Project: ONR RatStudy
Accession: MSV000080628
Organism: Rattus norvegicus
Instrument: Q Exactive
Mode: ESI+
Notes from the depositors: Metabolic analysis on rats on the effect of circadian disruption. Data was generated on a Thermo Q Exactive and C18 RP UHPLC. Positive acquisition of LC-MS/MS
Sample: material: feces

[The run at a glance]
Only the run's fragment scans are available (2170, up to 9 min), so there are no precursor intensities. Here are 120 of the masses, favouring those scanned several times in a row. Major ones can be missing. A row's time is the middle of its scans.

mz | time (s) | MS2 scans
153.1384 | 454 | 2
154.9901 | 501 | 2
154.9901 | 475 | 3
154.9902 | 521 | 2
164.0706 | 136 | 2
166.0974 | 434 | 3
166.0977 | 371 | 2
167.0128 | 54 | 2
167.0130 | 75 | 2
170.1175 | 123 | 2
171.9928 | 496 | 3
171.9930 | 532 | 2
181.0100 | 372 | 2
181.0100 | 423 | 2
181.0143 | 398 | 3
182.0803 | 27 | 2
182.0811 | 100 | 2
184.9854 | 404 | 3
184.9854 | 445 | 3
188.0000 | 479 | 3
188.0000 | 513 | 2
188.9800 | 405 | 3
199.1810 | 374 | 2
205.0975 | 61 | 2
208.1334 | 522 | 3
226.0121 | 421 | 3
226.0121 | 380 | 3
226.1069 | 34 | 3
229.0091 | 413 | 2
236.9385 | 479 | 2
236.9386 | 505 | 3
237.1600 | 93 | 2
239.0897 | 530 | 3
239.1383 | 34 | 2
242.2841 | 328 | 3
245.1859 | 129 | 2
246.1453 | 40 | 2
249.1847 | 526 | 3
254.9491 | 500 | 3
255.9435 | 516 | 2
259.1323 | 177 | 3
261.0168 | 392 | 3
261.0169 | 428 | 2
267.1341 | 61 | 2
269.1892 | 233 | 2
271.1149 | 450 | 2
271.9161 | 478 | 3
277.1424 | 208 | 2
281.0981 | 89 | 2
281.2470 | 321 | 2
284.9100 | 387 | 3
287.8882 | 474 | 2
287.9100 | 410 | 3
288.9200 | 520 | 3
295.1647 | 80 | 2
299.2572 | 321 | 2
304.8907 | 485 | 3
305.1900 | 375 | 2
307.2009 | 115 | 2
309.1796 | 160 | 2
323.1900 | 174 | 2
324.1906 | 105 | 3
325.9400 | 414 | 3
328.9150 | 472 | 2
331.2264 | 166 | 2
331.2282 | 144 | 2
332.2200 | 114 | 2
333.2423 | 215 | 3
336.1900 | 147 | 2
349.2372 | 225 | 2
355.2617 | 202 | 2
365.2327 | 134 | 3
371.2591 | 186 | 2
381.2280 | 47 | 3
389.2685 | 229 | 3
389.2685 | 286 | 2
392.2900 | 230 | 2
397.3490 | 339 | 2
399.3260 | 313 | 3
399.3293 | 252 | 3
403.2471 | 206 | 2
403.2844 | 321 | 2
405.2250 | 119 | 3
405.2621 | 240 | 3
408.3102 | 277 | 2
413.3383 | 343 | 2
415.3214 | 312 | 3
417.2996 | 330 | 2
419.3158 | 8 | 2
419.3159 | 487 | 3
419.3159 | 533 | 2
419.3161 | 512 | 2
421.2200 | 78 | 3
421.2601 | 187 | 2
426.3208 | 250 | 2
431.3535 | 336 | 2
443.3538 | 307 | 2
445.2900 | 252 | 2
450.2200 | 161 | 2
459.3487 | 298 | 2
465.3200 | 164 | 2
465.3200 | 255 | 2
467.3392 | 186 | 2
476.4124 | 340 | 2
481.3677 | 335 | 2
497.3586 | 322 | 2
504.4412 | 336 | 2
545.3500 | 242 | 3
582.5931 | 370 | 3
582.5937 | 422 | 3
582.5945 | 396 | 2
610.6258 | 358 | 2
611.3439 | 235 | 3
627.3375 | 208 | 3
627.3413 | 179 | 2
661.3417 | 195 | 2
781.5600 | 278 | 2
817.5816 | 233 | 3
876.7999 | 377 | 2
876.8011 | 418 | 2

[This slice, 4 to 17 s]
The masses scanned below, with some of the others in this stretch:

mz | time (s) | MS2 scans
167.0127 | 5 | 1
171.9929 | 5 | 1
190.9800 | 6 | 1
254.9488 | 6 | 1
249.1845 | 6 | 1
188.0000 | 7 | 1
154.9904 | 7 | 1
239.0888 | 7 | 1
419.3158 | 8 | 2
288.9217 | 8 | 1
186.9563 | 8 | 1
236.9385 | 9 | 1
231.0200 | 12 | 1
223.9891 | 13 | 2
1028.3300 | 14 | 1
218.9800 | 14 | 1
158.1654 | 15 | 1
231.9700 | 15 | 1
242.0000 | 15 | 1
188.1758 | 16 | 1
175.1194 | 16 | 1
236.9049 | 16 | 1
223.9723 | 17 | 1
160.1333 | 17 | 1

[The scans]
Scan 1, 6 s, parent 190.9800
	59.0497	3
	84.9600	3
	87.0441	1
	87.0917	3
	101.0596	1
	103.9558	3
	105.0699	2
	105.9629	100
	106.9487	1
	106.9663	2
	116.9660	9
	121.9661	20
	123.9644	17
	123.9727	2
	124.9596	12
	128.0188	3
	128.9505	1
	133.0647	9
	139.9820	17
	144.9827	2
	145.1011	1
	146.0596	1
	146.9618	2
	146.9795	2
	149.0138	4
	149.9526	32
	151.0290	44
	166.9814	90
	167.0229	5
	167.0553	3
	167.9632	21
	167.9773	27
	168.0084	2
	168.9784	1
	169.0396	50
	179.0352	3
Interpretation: Likely inorganic or metal-containing ion. Confidence 0.80.

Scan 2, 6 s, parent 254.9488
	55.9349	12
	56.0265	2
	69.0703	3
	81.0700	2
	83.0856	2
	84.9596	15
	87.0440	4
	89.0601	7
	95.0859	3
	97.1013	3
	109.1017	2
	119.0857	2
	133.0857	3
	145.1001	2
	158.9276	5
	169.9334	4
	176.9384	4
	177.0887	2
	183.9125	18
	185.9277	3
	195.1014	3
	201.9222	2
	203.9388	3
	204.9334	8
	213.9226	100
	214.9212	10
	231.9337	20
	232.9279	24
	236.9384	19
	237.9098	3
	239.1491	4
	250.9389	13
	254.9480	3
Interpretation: Likely inorganic or metal-containing ion. Confidence 0.80.

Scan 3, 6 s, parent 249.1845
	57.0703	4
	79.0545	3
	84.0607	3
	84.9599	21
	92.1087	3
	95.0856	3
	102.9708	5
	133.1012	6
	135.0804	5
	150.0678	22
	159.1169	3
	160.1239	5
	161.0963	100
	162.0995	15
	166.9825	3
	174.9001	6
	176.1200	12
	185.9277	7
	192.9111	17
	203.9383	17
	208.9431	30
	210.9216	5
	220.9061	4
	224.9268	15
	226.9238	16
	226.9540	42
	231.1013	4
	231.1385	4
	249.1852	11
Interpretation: C16H25O2+; most likely C16H24O2 as [M+H]+. No structure assigned. Much of the strong signal is not assigned to this ion.

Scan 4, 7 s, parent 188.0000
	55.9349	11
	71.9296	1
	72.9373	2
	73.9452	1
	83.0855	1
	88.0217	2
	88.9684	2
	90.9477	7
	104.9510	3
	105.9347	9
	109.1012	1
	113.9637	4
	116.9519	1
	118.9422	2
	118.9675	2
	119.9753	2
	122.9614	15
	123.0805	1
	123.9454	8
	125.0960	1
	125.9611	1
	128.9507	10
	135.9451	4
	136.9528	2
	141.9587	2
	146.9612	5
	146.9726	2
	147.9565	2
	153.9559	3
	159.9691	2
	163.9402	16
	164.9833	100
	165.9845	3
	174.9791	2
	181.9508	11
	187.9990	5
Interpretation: Likely inorganic or metal-containing ion. Confidence 0.80.

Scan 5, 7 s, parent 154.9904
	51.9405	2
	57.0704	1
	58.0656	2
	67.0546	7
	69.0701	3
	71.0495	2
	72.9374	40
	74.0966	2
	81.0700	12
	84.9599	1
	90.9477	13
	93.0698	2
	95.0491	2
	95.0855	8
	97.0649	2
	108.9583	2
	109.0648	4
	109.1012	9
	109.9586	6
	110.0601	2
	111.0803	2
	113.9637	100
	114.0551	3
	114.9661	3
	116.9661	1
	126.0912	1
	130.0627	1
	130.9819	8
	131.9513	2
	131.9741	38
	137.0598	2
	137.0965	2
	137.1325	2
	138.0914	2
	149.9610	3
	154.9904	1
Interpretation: Likely inorganic or metal-containing ion. Confidence 0.80.

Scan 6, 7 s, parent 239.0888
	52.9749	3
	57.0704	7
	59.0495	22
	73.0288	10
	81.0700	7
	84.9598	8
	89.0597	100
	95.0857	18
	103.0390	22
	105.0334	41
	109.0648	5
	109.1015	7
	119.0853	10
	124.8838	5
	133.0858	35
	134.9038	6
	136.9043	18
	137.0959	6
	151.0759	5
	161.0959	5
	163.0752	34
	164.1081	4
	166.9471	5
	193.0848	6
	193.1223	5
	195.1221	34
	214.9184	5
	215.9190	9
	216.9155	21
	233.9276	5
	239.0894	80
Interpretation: [M+Na]+ of C10H16O5; best candidate, uncertain: Lactone G (AA-DEG), O=C1CCCCC(=O)OCCOCCO1. Another ion of the same compound would help confirm this. Confidence 0.56.
Fragment ions: 57.0704 C4H9+; 59.0495 C3H7O+; 73.0288 C3H5O2+; 81.0700 C6H9+; 89.0597 C4H9O2+; 95.0857 C7H11+; 103.0390 C4H7O3+; 105.0334 C7H5O+; 109.0648 C7H9O+; 109.1015 C8H13+; 119.0853 C9H11+; 137.0959 C9H13O+; 151.0759 C9H11O2+; 163.0752 C10H11O2+; 193.0848 C9H14NaO3+ (loss of CH2O2); 239.0894 C10H16NaO5+ (precursor)

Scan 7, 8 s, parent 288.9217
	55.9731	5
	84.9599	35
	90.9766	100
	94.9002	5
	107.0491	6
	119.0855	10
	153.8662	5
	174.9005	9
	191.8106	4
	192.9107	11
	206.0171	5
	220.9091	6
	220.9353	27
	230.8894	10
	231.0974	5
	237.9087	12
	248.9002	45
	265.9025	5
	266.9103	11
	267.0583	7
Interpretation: Likely inorganic or metal-containing ion. Confidence 0.80.

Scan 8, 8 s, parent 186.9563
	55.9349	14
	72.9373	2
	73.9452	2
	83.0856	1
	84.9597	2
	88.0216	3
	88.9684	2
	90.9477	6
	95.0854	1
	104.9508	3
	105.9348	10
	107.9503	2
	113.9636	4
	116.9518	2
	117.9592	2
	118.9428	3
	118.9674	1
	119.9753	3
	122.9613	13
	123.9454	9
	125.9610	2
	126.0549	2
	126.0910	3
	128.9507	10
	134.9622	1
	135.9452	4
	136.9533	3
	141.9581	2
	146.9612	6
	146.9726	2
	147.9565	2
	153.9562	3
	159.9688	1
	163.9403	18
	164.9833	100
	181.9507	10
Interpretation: Likely inorganic or metal-containing ion. Confidence 0.80.

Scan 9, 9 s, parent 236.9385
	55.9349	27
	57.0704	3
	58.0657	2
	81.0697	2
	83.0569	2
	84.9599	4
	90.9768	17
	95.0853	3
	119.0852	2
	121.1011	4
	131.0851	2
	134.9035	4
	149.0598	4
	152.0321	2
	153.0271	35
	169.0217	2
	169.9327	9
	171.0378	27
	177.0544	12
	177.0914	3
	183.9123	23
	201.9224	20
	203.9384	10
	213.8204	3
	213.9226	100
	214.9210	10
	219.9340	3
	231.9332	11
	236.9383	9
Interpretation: Likely inorganic or metal-containing ion. Confidence 0.80.

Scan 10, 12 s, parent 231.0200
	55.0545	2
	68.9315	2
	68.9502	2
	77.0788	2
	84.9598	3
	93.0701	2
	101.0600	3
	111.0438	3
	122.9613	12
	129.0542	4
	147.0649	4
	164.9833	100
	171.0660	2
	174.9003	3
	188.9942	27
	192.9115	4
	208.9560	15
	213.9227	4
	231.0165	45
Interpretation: Likely inorganic or metal-containing ion. Confidence 0.80.

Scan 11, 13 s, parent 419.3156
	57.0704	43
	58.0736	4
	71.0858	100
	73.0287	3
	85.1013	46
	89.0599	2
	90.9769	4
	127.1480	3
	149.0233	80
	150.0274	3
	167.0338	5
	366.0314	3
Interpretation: C26H43O4+; most likely C26H42O4 as [M+H]+. No structure assigned. Confidence 0.98. Likely class: Benzene and substituted derivatives.
Fragment ions: 57.0704 C4H9+; 71.0858 C5H11+; 85.1013 C6H13+; 149.0233 C8H5O3+; 167.0338 C8H7O4+

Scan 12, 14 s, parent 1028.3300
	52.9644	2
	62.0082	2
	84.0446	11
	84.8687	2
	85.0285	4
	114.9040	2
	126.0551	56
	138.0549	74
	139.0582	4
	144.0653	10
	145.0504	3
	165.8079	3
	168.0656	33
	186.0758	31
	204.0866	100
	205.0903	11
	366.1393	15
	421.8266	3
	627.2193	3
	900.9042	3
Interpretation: Best ion formula, uncertain: C38H62NO31+. Confidence 0.60. Likely class: Organooxygen compounds.
Fragment ions: 84.0446 C4H6NO+; 85.0285 C4H5O2+; 126.0551 C6H8NO2+; 138.0549 C7H8NO2+; 144.0653 C6H10NO3+; 168.0656 C8H10NO3+; 186.0758 C8H12NO4+; 204.0866 C8H14NO5+; 366.1393 C14H24NO10+

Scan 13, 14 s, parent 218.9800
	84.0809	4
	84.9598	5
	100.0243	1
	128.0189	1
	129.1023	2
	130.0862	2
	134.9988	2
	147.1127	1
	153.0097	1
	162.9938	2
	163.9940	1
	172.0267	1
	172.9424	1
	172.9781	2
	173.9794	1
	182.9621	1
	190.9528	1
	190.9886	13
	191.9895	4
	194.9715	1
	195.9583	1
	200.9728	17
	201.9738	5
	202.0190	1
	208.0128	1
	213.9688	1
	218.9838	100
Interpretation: Likely inorganic or metal-containing ion. A better scan would help confirm this. Confidence 0.78.

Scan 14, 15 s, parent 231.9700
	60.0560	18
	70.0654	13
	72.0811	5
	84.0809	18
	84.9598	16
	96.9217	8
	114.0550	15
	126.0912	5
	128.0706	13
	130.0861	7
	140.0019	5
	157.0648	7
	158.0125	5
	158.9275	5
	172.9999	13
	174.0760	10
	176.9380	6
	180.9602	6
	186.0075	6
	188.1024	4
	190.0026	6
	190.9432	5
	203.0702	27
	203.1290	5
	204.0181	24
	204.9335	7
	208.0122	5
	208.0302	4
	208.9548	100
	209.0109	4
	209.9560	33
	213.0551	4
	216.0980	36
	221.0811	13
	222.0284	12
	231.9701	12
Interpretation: Likely inorganic or metal-containing ion. Confidence 0.80.

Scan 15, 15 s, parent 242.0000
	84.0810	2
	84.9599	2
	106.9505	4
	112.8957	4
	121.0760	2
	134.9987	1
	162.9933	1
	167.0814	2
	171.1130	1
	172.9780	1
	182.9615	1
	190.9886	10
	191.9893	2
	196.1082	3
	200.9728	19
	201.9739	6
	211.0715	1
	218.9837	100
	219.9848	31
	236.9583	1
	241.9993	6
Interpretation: Likely inorganic or metal-containing ion. Confidence 0.80.

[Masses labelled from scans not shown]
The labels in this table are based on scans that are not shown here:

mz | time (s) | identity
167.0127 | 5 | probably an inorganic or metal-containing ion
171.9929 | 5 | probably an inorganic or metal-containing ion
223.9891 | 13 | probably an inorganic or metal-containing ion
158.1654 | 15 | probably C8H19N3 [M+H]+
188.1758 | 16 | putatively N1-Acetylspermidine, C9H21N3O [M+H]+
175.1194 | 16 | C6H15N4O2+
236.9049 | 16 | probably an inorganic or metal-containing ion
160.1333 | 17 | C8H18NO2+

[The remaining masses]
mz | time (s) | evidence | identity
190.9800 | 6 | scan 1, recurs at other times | probably an inorganic or metal-containing ion (perhaps background, or a peak's tail)
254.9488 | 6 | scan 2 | probably an inorganic or metal-containing ion
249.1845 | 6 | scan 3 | probably C16H24O2 [M+H]+ (the spectrum may be mixed)
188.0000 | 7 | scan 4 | probably an inorganic or metal-containing ion
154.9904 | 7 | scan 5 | probably an inorganic or metal-containing ion
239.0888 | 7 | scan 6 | tentatively Lactone G (AA-DEG), C10H16O5 [M+Na]+, usually a lab contaminant
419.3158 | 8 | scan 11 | probably C26H42O4 [M+H]+
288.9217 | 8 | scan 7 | probably an inorganic or metal-containing ion
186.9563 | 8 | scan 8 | probably an inorganic or metal-containing ion
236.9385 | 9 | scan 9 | probably an inorganic or metal-containing ion
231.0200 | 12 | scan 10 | probably an inorganic or metal-containing ion
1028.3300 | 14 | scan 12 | tentatively C38H62NO31+
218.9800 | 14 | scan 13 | probably an inorganic or metal-containing ion
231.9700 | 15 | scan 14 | probably an inorganic or metal-containing ion
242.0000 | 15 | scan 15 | probably an inorganic or metal-containing ion
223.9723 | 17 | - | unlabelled